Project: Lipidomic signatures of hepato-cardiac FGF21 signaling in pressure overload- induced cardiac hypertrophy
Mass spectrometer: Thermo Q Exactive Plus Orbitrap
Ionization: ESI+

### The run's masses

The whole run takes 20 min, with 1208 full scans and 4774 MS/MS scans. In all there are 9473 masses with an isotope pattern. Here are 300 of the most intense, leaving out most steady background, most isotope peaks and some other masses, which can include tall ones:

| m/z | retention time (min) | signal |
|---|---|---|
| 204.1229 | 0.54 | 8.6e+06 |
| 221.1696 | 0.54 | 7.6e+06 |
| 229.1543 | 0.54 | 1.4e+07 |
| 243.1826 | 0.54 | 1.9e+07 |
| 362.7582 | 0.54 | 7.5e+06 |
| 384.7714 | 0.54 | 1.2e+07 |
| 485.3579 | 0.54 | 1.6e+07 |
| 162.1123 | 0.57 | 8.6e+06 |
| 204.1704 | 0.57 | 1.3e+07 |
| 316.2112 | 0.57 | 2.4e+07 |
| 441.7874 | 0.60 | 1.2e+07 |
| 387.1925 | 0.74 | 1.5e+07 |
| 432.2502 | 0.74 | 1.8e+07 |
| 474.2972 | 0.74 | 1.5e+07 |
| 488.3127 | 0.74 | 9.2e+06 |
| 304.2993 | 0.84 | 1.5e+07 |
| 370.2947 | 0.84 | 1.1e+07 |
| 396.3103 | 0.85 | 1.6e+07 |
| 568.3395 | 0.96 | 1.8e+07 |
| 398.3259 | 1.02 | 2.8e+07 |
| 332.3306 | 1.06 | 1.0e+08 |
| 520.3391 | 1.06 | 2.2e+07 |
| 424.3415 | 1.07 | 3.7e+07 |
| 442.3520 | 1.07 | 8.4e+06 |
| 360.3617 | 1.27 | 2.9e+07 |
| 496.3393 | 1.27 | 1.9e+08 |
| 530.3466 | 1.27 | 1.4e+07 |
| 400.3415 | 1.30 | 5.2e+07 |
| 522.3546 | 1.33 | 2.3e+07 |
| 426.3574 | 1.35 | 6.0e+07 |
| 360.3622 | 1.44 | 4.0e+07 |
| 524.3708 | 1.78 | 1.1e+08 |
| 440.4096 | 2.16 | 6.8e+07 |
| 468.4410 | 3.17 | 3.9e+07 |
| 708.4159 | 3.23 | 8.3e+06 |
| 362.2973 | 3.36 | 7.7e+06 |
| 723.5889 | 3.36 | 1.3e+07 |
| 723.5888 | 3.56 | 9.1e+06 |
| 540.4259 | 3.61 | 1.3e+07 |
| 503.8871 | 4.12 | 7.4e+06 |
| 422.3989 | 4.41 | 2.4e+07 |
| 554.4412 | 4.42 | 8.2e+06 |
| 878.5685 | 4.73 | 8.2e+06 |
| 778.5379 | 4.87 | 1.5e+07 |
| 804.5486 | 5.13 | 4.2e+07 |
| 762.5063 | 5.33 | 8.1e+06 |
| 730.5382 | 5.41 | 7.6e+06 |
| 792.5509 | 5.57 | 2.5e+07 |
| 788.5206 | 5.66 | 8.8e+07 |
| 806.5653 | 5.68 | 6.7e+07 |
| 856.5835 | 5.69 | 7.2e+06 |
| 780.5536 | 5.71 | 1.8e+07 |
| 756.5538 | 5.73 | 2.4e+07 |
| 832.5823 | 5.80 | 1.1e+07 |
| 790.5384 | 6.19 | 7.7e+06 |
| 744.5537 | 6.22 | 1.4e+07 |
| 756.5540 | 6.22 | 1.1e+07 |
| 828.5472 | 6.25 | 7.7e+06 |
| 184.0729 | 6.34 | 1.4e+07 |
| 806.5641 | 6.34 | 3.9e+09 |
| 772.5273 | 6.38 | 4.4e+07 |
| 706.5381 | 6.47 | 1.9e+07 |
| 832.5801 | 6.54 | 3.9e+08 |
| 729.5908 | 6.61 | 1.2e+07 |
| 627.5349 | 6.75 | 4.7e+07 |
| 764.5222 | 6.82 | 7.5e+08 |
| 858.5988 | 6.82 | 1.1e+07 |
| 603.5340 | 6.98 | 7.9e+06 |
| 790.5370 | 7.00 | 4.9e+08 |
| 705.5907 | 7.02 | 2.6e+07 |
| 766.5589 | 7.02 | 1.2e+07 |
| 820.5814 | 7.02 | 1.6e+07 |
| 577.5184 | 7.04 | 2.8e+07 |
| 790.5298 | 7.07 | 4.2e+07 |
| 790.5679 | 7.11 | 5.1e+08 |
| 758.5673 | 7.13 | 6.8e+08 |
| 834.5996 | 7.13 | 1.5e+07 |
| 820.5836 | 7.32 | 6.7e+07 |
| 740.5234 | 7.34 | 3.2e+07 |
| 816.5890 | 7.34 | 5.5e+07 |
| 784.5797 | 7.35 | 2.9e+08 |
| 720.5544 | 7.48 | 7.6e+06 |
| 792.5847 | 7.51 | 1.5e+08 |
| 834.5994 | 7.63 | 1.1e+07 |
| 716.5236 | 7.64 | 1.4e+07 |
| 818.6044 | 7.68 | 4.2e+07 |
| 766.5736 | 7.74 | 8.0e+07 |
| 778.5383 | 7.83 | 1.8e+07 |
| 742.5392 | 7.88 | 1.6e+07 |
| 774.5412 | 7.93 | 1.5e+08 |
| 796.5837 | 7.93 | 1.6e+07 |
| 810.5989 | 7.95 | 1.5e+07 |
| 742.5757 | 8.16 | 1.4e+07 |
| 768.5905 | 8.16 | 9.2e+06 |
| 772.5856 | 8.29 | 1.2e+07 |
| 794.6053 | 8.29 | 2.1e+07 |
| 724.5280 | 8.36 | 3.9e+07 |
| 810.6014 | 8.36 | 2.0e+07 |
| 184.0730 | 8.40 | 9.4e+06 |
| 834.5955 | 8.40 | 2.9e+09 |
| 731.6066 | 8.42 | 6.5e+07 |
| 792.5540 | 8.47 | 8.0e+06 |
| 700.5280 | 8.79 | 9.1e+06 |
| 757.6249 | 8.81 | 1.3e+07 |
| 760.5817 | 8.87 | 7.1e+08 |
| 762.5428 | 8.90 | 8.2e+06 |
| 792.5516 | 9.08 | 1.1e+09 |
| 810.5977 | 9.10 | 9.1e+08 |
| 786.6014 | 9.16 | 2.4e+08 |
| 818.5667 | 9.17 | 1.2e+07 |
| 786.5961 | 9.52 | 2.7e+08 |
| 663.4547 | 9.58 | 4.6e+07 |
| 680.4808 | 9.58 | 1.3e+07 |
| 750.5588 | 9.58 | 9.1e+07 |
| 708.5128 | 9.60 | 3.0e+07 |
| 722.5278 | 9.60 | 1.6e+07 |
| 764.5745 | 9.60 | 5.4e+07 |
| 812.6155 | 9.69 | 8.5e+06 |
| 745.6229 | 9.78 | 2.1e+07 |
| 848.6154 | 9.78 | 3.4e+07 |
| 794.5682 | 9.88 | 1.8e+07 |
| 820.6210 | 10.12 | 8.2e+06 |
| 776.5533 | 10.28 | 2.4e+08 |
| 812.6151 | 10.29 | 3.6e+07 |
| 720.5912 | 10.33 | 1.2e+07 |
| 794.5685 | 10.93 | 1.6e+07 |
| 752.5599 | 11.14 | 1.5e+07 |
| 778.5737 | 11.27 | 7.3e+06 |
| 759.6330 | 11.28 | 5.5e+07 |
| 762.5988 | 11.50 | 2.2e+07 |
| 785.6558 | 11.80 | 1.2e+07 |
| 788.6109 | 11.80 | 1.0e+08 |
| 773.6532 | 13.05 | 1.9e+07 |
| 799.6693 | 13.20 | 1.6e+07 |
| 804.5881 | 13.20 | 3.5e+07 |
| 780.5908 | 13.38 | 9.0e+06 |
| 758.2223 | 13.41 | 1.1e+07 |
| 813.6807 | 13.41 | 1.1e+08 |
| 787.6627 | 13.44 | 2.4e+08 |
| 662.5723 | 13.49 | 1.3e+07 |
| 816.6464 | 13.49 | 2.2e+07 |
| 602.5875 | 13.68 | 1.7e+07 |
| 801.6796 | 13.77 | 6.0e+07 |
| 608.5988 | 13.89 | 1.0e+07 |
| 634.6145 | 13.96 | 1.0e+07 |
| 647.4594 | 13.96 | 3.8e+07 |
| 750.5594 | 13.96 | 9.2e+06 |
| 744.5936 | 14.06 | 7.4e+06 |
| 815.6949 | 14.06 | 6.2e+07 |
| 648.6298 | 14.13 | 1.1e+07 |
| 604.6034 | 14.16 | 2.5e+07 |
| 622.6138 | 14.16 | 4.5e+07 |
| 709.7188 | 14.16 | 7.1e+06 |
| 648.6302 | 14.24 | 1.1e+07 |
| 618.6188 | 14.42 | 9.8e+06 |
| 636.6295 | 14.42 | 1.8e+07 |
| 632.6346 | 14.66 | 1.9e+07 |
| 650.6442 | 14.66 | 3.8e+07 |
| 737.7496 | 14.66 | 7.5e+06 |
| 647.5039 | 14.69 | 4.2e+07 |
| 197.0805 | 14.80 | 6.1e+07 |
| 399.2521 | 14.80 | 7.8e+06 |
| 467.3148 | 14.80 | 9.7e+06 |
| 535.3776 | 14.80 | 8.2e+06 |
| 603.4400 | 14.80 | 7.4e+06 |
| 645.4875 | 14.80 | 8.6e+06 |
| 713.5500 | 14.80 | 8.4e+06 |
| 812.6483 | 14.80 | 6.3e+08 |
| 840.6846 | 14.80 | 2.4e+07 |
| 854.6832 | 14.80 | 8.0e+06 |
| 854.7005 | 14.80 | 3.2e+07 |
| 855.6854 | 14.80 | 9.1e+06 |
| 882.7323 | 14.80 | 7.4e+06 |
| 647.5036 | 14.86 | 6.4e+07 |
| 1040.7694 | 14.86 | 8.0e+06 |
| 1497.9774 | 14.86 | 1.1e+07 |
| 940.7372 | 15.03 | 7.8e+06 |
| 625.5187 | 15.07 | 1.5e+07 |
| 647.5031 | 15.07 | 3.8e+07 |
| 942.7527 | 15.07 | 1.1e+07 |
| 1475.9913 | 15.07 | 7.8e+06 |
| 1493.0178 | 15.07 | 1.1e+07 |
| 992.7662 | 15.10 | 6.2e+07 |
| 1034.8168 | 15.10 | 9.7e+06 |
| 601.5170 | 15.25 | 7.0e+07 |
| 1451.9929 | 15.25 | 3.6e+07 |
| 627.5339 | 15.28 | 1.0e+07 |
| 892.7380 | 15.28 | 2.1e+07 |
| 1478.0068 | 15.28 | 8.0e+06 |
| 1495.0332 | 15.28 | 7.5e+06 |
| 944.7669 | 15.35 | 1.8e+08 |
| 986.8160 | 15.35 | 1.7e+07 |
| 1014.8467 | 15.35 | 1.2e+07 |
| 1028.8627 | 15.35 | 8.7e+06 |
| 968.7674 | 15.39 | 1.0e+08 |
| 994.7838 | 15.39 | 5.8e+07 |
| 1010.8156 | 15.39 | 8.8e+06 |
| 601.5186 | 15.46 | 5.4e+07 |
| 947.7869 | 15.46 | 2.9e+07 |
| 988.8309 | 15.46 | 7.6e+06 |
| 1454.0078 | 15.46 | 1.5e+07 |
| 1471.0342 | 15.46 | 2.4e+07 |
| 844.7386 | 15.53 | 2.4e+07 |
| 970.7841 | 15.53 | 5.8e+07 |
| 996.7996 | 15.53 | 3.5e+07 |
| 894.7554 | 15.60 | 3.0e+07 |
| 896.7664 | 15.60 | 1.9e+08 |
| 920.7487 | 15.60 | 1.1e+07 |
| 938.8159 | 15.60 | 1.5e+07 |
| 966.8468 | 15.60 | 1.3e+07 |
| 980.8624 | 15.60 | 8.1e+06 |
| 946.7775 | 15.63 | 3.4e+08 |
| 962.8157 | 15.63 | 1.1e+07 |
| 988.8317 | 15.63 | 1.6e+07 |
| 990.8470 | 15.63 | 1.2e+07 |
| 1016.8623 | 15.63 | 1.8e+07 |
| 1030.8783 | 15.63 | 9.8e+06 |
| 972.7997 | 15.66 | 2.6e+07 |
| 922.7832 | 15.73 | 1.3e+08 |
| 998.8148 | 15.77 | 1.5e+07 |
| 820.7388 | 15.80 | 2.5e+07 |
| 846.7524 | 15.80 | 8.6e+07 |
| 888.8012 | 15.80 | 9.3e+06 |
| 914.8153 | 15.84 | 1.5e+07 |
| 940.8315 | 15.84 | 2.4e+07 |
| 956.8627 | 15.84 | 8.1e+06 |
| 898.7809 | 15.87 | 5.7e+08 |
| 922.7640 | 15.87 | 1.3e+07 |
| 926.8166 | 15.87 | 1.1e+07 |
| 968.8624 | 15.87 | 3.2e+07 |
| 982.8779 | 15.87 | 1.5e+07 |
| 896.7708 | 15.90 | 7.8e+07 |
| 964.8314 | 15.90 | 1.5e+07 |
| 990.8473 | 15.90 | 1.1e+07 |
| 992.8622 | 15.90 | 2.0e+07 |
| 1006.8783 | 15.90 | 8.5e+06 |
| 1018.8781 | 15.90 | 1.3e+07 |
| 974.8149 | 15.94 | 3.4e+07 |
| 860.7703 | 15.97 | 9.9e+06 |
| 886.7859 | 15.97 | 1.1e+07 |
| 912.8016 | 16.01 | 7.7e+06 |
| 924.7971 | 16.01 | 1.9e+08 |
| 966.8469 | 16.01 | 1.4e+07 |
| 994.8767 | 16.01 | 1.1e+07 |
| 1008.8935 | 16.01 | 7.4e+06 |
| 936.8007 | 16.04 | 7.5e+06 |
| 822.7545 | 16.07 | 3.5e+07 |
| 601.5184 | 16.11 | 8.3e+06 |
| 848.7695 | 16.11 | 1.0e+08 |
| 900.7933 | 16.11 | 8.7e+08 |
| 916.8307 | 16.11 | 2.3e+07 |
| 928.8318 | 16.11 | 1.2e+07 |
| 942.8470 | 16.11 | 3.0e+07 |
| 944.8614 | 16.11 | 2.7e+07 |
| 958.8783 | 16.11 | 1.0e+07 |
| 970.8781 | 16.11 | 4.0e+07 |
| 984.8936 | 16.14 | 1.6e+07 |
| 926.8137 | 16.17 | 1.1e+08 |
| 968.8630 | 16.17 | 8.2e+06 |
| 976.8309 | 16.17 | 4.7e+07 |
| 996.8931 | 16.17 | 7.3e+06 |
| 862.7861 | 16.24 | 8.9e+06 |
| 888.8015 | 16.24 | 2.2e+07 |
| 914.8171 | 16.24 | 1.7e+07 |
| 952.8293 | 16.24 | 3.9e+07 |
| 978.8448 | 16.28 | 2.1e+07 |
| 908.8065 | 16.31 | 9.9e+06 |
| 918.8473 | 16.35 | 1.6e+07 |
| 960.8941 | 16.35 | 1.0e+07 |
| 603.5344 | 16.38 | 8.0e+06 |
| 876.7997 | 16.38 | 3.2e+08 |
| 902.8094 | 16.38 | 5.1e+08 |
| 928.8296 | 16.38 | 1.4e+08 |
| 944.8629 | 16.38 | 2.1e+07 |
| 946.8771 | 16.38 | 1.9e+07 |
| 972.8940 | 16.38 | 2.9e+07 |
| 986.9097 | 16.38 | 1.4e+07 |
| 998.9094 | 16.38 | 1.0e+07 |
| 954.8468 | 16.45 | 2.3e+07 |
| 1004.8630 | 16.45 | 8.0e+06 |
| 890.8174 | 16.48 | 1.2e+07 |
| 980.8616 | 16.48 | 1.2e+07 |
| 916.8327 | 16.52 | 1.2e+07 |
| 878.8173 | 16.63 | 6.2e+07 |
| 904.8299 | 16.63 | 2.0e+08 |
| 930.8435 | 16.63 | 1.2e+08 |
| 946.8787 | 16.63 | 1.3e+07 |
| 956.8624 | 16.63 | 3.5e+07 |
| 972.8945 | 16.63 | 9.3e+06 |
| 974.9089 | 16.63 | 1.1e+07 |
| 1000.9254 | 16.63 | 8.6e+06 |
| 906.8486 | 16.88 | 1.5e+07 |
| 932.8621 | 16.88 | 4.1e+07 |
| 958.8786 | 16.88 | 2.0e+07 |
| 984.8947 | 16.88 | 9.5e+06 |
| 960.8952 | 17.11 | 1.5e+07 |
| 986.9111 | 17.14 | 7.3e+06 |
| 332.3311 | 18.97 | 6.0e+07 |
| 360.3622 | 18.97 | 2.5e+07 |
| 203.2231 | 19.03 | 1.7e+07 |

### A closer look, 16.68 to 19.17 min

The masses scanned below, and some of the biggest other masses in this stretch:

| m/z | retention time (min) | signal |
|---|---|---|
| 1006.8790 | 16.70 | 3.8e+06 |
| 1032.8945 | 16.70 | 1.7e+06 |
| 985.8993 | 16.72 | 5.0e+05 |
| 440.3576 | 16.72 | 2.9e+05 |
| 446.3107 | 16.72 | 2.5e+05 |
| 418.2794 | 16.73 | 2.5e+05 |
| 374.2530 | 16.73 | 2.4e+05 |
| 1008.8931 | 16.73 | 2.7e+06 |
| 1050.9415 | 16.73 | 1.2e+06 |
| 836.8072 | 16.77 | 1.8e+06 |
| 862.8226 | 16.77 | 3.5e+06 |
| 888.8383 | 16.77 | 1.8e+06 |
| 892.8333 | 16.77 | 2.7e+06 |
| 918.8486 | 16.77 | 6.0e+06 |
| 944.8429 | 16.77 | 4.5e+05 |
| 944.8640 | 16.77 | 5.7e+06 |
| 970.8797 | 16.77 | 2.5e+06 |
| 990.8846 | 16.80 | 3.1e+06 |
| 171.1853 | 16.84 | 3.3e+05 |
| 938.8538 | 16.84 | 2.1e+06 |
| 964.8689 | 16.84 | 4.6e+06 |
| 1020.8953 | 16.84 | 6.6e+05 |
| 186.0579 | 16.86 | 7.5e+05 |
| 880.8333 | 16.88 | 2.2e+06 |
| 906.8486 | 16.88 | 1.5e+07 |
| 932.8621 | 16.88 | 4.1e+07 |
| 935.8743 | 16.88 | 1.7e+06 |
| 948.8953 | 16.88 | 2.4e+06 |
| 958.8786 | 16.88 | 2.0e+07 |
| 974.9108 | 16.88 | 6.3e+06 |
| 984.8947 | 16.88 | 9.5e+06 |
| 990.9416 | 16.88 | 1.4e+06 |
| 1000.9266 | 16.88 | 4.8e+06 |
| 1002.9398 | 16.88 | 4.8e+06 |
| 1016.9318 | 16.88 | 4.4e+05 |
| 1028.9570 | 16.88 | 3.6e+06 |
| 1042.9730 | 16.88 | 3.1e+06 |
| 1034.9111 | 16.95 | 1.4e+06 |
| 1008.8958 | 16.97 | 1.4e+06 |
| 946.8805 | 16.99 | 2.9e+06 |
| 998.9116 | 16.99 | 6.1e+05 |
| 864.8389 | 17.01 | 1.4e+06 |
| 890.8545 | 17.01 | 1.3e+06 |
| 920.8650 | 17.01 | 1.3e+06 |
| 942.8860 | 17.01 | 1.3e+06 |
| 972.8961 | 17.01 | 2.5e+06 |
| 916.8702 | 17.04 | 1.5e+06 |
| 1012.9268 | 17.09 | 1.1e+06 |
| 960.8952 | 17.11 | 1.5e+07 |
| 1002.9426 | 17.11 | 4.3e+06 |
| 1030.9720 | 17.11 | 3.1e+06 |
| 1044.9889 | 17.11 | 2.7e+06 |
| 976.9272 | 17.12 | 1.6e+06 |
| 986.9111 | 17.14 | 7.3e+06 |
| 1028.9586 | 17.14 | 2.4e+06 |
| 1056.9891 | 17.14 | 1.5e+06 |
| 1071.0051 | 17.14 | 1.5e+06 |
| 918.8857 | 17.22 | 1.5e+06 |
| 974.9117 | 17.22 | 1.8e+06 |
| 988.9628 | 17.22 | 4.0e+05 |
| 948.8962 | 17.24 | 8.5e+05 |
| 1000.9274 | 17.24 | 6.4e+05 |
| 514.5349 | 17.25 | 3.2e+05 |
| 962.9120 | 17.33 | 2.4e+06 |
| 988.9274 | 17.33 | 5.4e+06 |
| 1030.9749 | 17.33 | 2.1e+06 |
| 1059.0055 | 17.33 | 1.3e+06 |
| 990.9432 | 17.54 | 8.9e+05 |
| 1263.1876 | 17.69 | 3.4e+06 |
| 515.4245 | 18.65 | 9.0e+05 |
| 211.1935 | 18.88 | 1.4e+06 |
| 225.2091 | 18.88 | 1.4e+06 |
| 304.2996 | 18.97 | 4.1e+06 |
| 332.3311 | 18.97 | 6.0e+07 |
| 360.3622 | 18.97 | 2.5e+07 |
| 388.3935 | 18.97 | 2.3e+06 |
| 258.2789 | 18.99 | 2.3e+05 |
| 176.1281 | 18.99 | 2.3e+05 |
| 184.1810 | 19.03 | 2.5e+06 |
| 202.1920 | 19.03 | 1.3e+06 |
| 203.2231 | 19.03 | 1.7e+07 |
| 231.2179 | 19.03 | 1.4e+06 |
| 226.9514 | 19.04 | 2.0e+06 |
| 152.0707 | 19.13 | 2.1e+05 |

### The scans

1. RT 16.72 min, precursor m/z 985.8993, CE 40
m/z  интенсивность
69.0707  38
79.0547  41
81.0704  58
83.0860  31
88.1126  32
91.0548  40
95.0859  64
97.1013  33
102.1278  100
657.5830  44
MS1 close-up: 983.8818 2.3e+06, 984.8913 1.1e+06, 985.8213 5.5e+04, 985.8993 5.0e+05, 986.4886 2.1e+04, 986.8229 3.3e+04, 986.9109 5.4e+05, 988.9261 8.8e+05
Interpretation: Ion formula C63H118NO6+; adduct and structure open. The selected precursor is its M+1 isotope peak.

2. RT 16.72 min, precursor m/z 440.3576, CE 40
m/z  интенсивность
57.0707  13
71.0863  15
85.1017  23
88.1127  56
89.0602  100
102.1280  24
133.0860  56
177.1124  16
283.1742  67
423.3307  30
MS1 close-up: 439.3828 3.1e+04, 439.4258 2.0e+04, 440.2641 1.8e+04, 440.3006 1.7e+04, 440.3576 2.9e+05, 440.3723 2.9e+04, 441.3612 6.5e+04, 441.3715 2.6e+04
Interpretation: Best ion formula, uncertain: C22H50NO7+.
Peak assignments: 57.0707: C4H9+ | 71.0863: C5H11+ | 85.1017: C6H13+ | 89.0602: C4H9O2+ | 133.0860: C6H13O3+ | 177.1124: C8H17O4+ | 423.3307: C22H47O7+

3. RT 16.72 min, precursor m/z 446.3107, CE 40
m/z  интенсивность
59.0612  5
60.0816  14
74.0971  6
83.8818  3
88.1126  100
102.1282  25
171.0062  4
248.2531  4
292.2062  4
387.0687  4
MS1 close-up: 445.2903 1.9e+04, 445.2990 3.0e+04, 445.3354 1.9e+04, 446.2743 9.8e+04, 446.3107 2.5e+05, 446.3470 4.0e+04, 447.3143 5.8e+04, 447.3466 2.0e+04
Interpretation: Low-mass fragments fit 102.1282 C6H16N+, 88.1126 C5H14N+, 74.0971 C4H12N+, 60.0816 C3H10N+, 59.0612 C2H7N2+.

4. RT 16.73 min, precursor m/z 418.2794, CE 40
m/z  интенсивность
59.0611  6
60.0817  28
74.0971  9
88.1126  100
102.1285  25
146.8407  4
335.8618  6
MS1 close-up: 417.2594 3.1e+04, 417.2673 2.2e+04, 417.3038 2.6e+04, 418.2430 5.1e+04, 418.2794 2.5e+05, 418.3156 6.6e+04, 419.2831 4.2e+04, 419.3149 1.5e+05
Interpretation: Best ion formula, uncertain: C21H40NO7+.
Peak assignments: 60.0817: C3H10N+ | 74.0971: C4H12N+ | 88.1126: C5H14N+ | 102.1285: C6H16N+

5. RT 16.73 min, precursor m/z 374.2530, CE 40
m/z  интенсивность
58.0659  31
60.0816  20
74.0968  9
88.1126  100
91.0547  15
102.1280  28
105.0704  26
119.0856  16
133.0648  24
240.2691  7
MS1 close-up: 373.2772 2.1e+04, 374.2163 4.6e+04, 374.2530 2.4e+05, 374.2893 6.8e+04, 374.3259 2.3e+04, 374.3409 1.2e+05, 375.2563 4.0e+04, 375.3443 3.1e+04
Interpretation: Best ion formula, uncertain: C19H36NO6+. The spectrum may be mixed.
Peak assignments: 58.0659: C3H8N+ | 60.0816: C3H10N+ | 74.0968: C4H12N+ | 88.1126: C5H14N+ | 91.0547: C7H7+ | 102.1280: C6H16N+ | 105.0704: C8H9+ | 119.0856: C9H11+ | 133.0648: C9H9O+ | 240.2691: C16H34N+

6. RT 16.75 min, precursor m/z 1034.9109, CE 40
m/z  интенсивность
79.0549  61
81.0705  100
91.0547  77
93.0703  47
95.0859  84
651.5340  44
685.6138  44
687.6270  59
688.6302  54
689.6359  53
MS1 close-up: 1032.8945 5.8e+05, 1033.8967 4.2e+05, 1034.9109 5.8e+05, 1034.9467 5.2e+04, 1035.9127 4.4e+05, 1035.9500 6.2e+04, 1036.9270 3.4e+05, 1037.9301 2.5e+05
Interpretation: Ion formula C67H120NO6+; adduct and structure open. Likely class: Glycerolipids.
Peak assignments: 79.0549: C6H7+ | 81.0705: C6H9+ | 91.0547: C7H7+ | 93.0703: C7H9+ | 95.0859: C7H11+ | 651.5340: C43H71O4+ | 685.6138: C45H81O4+ | 687.6270: C45H83O4+ | 689.6359: C44H83NO4+•

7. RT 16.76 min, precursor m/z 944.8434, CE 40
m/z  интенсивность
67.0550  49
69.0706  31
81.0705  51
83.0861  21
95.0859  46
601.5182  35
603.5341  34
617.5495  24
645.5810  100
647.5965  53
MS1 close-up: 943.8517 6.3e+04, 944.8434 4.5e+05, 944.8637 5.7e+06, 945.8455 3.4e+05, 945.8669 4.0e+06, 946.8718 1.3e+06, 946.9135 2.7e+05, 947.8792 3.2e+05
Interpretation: Low-mass fragments fit 95.0859 C7H11+, 83.0861 C6H11+, 81.0705 C6H9+, 69.0706 C5H9+, 67.0550 C5H7+. The spectrum may be mixed.

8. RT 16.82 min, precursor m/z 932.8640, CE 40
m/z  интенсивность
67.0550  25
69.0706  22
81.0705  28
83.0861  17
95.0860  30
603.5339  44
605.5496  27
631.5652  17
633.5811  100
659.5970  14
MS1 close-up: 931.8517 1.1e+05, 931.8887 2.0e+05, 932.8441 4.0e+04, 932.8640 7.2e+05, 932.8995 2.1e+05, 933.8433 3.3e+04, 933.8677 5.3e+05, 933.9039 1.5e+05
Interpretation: Lipid: TG 56:2 (C59H110O6, [M+NH4]+).
Peak assignments: 67.0550: C5H7+ | 69.0706: C5H9+ | 81.0705: C6H9+ | 83.0861: C6H11+ | 95.0860: C7H11+ | 603.5339: C39H71O4+ | 605.5496: C39H73O4+ | 631.5652: C41H75O4+ | 633.5811: C41H77O4+ | 659.5970: C43H79O4+

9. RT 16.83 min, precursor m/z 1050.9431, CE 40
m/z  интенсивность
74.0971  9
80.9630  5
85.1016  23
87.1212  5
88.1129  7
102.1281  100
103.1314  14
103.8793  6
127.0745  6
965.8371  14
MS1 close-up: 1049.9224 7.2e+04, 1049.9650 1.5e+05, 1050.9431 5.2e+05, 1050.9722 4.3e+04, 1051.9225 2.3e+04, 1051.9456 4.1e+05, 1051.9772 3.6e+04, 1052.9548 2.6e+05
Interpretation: Best ion formula, uncertain: C68H124NO6+. A better scan would help confirm this.
Peak assignments: 85.1016: C6H13+

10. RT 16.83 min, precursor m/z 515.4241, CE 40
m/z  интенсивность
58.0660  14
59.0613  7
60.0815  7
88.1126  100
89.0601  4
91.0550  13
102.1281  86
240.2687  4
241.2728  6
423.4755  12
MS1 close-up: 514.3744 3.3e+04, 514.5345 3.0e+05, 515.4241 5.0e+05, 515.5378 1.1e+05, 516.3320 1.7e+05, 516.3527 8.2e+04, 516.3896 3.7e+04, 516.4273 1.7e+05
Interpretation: Tentative formulas, best first: C29H59N2O3S+ 0.36. Low-mass fragments fit 102.1281 C6H16N+, 91.0550 C7H7+, 88.1126 C5H14N+, 60.0815 C3H10N+, 59.0613 C2H7N2+, 58.0660 C3H8N+.

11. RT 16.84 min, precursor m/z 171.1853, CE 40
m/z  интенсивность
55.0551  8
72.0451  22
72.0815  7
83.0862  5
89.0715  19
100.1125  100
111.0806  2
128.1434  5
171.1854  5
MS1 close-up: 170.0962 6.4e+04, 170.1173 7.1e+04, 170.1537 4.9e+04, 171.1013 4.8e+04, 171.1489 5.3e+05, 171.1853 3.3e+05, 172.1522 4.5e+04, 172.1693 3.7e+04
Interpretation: Likely formula C10H22N2 ([M+H]+, ion C10H23N2+). The spectrum may be mixed.
Peak assignments: 55.0551: C4H7+ | 72.0815: C4H10N+ | 83.0862: C6H11+ | 100.1125: C6H14N+ | 128.1434: C8H18N+ | 171.1854: C10H23N2+ (precursor)

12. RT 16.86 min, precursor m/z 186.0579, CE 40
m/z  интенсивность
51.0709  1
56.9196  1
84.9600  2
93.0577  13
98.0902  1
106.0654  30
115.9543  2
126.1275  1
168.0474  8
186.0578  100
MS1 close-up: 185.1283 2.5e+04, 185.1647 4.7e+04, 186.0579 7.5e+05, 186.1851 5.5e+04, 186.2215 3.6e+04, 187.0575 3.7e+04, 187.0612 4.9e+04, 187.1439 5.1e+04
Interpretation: Best ion formula, uncertain: C8H12NO2S+. This spectrum alone may not be enough to confirm it.
Peak assignments: 93.0577: C6H7N+• | 106.0654: C7H8N+ | 168.0474: C8H10NOS+ | 186.0578: C8H12NO2S+ (precursor)

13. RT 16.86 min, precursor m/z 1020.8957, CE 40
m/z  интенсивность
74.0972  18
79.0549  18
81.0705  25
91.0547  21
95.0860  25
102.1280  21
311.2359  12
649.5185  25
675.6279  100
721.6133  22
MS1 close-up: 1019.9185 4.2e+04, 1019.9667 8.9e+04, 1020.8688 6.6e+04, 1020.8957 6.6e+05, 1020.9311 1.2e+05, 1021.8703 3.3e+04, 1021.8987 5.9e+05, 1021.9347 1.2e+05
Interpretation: Ion formula C66H118NO6+; adduct and structure open.
Peak assignments: 79.0549: C6H7+ | 81.0705: C6H9+ | 91.0547: C7H7+ | 95.0860: C7H11+ | 649.5185: C43H69O4+ | 675.6279: C44H83O4+ | 721.6133: C48H81O4+

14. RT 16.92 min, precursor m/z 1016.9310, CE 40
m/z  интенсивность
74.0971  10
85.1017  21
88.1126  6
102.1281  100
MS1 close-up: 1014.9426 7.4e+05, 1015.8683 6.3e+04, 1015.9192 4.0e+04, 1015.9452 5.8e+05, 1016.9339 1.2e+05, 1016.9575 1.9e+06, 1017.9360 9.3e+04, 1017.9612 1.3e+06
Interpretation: Low-mass fragments fit 102.1281 C6H16N+, 88.1126 C5H14N+, 85.1017 C6H13+, 74.0971 C4H12N+. The spectrum may be mixed.

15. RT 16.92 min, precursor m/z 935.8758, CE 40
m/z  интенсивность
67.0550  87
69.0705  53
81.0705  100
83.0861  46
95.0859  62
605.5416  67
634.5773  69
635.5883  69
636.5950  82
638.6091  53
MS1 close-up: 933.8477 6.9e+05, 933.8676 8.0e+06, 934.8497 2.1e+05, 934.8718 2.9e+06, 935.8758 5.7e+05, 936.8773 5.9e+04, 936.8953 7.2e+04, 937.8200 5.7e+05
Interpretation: Best ion formula, uncertain: C58H115N2O6+. This ion alone may not settle the call.
Peak assignments: 67.0550: C5H7+ | 69.0705: C5H9+ | 81.0705: C6H9+ | 83.0861: C6H11+ | 95.0859: C7H11+ | 605.5416: C38H71NO4+• | 634.5773: C40H76NO4+ | 636.5950: C40H78NO4+ | 638.6091: C40H80NO4+

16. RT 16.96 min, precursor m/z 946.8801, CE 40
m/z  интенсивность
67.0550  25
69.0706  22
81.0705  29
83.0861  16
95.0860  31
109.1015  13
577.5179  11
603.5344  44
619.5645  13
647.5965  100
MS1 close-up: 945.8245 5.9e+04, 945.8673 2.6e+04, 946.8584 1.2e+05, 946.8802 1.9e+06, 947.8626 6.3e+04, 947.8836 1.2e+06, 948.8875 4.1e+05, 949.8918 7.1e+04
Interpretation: Lipid: TG 57:2 (C60H112O6, [M+NH4]+).
Peak assignments: 67.0550: C5H7+ | 69.0706: C5H9+ | 81.0705: C6H9+ | 83.0861: C6H11+ | 95.0860: C7H11+ | 109.1015: C8H13+ | 577.5179: C37H69O4+ | 603.5344: C39H71O4+ | 619.5645: C40H75O4+ | 647.5965: C42H79O4+

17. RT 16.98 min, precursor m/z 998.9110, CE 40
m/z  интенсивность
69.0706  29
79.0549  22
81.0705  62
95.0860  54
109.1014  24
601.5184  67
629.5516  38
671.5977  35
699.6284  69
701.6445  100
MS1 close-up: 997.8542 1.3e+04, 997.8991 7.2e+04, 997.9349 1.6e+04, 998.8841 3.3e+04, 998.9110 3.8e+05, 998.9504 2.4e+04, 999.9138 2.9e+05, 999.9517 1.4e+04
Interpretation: Ion formula C64H120NO6+; adduct and structure open. Likely class: Glycerolipids.
Peak assignments: 69.0706: C5H9+ | 79.0549: C6H7+ | 81.0705: C6H9+ | 95.0860: C7H11+ | 109.1014: C8H13+ | 601.5184: C39H69O4+ | 629.5516: C41H73O4+ | 671.5977: C44H79O4+ | 699.6284: C46H83O4+ | 701.6445: C46H85O4+

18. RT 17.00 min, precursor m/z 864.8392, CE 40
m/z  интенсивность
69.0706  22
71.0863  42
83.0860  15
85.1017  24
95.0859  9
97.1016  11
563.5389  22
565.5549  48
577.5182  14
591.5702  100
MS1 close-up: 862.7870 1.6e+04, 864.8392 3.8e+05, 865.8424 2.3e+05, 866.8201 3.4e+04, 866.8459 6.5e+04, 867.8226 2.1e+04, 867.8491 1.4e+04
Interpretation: Likely formula C55H106O5 ([M+NH4]+, ion C55H110NO5+).
Peak assignments: 69.0706: C5H9+ | 71.0863: C5H11+ | 83.0860: C6H11+ | 85.1017: C6H13+ | 95.0859: C7H11+ | 97.1016: C7H13+ | 563.5389: C37H71O3+ | 565.5549: C37H73O3+ | 591.5702: C39H75O3+

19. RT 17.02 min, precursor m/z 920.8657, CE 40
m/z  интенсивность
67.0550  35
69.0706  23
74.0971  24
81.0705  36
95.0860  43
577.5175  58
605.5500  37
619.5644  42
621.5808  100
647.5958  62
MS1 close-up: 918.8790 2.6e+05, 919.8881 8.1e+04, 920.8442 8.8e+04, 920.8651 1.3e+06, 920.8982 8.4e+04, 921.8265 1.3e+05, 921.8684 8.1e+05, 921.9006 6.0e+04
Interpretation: Ion formula C58H114NO6+; adduct and structure open.
Peak assignments: 67.0550: C5H7+ | 69.0706: C5H9+ | 81.0705: C6H9+ | 95.0860: C7H11+ | 605.5500: C39H73O4+ | 621.5808: C40H77O4+ | 647.5958: C42H79O4+

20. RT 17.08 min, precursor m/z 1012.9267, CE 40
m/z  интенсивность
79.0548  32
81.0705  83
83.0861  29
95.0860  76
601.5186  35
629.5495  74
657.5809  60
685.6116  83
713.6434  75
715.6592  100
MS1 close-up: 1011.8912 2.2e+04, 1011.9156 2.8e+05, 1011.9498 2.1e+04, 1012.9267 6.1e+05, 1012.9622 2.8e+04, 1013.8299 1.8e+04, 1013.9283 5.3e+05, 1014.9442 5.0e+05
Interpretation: Ion formula C65H122NO6+; adduct and structure open.
Peak assignments: 79.0548: C6H7+ | 81.0705: C6H9+ | 83.0861: C6H11+ | 95.0860: C7H11+ | 601.5186: C39H69O4+ | 629.5495: C41H73O4+ | 657.5809: C43H77O4+ | 685.6116: C45H81O4+ | 713.6434: C47H85O4+ | 715.6592: C47H87O4+

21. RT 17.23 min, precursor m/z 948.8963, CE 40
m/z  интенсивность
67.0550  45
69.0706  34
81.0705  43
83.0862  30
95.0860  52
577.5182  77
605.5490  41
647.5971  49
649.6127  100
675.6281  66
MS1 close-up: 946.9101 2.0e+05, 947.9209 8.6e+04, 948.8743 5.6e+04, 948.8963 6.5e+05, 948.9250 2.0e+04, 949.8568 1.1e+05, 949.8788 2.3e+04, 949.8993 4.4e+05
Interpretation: Ion formula C60H118NO6+; adduct and structure open. Likely class: Glycerolipids.
Peak assignments: 67.0550: C5H7+ | 69.0706: C5H9+ | 81.0705: C6H9+ | 83.0862: C6H11+ | 95.0860: C7H11+ | 577.5182: C37H69O4+ | 605.5490: C39H73O4+ | 647.5971: C42H79O4+ | 649.6127: C42H81O4+ | 675.6281: C44H83O4+

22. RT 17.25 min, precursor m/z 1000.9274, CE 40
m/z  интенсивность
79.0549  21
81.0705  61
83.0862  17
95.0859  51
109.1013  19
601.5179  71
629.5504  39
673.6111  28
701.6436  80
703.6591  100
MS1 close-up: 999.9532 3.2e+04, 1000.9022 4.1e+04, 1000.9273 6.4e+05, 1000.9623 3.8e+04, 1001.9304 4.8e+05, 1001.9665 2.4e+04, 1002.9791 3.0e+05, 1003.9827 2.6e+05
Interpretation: Ion formula C64H122NO6+; adduct and structure open.
Peak assignments: 79.0549: C6H7+ | 81.0705: C6H9+ | 83.0862: C6H11+ | 95.0859: C7H11+ | 109.1013: C8H13+ | 601.5179: C39H69O4+ | 629.5504: C41H73O4+ | 701.6436: C46H85O4+ | 703.6591: C46H87O4+

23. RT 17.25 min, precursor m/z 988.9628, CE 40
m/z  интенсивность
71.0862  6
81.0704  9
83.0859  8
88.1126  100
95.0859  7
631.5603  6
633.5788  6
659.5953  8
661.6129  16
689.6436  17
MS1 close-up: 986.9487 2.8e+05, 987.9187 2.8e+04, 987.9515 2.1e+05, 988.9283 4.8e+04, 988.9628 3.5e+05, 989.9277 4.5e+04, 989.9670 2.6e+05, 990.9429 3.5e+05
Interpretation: Low-mass fragments fit 95.0859 C7H11+, 88.1126 C5H14N+, 83.0859 C6H11+, 81.0704 C6H9+, 71.0862 C5H11+.

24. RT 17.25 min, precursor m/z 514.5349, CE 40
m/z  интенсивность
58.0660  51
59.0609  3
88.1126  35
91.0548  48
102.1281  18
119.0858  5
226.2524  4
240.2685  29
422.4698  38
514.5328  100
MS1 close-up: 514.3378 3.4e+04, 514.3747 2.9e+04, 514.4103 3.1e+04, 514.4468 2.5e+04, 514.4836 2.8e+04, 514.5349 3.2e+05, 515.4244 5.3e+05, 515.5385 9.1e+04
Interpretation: Low-mass fragments fit 119.0858 C9H11+, 102.1281 C6H16N+, 91.0548 C7H7+, 88.1126 C5H14N+, 59.0609 C2H7N2+, 58.0660 C3H8N+. Often a marker: 91.0548 (benzyl or tropylium); isomers are possible.

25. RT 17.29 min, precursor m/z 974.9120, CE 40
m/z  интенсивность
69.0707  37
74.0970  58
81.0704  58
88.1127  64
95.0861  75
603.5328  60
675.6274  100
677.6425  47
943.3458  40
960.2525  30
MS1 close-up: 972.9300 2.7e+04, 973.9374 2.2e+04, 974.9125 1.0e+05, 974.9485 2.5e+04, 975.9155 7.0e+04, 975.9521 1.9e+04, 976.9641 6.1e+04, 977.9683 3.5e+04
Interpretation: Ion formula C62H120NO6+; adduct and structure open.
Peak assignments: 69.0707: C5H9+ | 81.0704: C6H9+ | 95.0861: C7H11+ | 675.6274: C44H83O4+ | 677.6425: C44H85O4+

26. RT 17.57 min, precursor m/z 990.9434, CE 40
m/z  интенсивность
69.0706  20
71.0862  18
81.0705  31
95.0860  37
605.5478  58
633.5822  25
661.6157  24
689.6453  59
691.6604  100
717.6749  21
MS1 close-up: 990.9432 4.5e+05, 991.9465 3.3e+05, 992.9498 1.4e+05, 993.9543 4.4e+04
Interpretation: Ion formula C63H124NO6+; adduct and structure open.
Peak assignments: 69.0706: C5H9+ | 71.0862: C5H11+ | 81.0705: C6H9+ | 95.0860: C7H11+ | 633.5822: C41H77O4+ | 661.6157: C43H81O4+ | 689.6453: C45H85O4+ | 691.6604: C45H87O4+ | 717.6749: C47H89O4+

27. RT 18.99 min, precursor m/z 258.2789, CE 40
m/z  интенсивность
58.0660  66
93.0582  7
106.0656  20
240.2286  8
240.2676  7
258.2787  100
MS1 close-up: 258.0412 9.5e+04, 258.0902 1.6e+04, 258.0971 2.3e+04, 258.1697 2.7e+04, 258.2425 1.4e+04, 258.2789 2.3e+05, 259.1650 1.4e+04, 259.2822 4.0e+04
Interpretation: Ion formula C16H36NO+; adduct and structure open.
Peak assignments: 58.0660: C3H8N+ | 258.2787: C16H36NO+ (precursor)

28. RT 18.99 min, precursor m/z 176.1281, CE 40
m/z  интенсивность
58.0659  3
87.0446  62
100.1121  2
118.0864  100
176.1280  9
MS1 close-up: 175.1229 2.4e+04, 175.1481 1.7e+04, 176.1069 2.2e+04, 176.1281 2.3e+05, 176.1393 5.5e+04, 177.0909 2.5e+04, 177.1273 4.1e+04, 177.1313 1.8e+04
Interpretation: Ion formula C8H18NO3+; adduct and structure open.
Candidates for C8H18NO3 [M]+, with the chance of each: C[N+](C)(C)CC(=O)OCCCO (in silico), p=0.18 | none of these, p=0.82
Peak assignments: 87.0446: C4H7O2+ | 118.0864: C5H12NO2+ | 176.1280: C8H18NO3+ (precursor)

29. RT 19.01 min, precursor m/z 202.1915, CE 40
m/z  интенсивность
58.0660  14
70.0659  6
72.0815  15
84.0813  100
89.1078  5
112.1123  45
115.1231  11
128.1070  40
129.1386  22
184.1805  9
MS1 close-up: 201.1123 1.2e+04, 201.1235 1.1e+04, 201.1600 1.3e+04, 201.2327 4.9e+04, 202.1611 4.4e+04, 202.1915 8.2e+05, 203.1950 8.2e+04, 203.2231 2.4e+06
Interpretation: Ion formula C10H24N3O+; adduct and structure open.
Peak assignments: 58.0660: C3H8N+ | 70.0659: C4H8N+ | 72.0815: C4H10N+ | 84.0813: C5H10N+ | 89.1078: C4H13N2+ | 112.1123: C7H14N+ | 115.1231: C6H15N2+ | 128.1070: C7H14NO+ | 129.1386: C7H17N2+ | 184.1805: C10H22N3+

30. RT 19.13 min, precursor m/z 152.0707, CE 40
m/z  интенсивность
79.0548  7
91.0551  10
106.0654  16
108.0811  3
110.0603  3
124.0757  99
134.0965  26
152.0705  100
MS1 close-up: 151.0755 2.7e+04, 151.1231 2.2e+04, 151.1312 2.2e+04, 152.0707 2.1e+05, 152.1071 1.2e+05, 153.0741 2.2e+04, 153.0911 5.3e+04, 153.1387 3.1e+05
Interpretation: Likely formula C8H9NO2 ([M+H]+, ion C8H10NO2+).
Peak assignments: 79.0548: C6H7+ | 91.0551: C7H7+ | 106.0654: C7H8N+ | 124.0757: C7H10NO+ | 152.0705: C8H10NO2+ (precursor)

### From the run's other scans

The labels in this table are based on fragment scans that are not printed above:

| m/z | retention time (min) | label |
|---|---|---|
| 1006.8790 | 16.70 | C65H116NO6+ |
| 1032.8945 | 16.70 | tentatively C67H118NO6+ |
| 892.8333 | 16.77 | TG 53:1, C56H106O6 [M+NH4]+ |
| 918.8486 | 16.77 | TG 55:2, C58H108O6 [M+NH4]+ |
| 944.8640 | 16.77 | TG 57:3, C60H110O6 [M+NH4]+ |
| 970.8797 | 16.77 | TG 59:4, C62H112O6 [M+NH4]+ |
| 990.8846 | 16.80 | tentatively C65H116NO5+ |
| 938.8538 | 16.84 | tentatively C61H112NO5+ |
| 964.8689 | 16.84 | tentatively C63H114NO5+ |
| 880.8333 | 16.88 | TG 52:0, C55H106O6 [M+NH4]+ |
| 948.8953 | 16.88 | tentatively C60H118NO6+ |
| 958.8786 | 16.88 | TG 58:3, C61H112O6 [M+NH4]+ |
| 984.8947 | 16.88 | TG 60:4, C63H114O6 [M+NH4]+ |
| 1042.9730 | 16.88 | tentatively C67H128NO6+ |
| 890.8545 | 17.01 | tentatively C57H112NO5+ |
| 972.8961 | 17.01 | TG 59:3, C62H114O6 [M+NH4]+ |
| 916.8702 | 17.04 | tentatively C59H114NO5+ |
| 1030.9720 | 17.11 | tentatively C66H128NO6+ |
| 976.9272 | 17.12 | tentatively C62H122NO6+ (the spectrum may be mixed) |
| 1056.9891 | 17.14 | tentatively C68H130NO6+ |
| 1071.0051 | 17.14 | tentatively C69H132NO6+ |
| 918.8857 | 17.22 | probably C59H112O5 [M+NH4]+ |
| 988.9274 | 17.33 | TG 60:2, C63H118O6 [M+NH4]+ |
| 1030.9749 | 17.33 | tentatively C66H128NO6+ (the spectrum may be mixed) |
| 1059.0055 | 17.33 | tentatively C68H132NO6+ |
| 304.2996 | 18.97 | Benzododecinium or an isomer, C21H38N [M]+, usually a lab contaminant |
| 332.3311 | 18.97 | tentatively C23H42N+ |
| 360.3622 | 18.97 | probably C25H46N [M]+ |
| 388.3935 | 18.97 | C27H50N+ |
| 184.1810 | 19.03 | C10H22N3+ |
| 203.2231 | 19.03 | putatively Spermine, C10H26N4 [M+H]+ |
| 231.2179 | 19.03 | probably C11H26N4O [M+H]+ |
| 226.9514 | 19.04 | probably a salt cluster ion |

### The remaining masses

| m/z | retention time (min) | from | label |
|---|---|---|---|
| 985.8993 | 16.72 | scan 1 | perhaps an isotope peak of C63H118NO6+ |
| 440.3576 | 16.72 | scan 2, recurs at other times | tentatively C22H50NO7+ (perhaps background, or a peak's tail) |
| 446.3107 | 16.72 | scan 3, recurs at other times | unlabelled (perhaps background, or a peak's tail) |
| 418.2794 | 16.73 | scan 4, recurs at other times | tentatively C21H40NO7+ (perhaps background, or a peak's tail) |
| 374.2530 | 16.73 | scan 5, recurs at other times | tentatively C19H36NO6+ (the spectrum may be mixed) (perhaps background, or a peak's tail) |
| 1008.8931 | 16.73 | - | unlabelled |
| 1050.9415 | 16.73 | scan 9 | tentatively C68H124NO6+ |
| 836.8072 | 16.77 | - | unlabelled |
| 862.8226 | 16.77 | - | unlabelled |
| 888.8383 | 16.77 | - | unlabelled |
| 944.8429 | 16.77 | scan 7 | unlabelled |
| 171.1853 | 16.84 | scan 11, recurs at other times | probably C10H22N2 [M+H]+ (the spectrum may be mixed) (perhaps background, or a peak's tail) |
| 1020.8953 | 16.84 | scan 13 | C66H118NO6+ |
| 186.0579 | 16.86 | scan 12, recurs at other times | tentatively C8H12NO2S+ (perhaps background, or a peak's tail) |
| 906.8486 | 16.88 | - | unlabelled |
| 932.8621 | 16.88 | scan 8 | TG 56:2, C59H110O6 [M+NH4]+ |
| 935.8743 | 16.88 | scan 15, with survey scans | probably an isotope peak of 932.8621, and not the ion that its scan alone suggests |
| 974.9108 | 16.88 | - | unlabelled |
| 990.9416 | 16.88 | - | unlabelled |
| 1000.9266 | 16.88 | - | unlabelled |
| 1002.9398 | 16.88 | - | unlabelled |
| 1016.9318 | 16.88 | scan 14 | unlabelled |
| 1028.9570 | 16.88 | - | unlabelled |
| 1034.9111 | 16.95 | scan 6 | C67H120NO6+ |
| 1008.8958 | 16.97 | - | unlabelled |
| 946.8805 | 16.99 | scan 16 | TG 57:2, C60H112O6 [M+NH4]+ |
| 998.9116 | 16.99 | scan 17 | C64H120NO6+ |
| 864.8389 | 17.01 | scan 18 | probably C55H106O5 [M+NH4]+ |
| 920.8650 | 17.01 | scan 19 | C58H114NO6+ |
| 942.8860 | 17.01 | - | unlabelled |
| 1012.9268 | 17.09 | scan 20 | C65H122NO6+ |
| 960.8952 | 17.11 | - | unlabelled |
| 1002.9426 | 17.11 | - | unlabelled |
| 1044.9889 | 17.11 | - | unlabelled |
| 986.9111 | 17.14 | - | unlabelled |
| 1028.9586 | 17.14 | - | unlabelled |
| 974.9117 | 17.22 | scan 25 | C62H120NO6+ |
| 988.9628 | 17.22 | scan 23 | unlabelled |
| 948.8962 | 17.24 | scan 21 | C60H118NO6+ |
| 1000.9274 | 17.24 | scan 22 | C64H122NO6+ |
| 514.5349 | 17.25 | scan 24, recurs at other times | unlabelled (perhaps background, or a peak's tail) |
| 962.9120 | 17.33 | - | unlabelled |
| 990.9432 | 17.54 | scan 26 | C63H124NO6+ |
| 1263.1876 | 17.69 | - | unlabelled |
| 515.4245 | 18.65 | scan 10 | unlabelled |
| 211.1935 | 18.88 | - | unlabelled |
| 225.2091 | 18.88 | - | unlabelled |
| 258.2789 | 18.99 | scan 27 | C16H36NO+ |
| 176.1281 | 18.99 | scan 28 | C8H18NO3+ |
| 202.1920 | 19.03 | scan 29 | C10H24N3O+ |
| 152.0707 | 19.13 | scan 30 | probably C8H9NO2 [M+H]+ |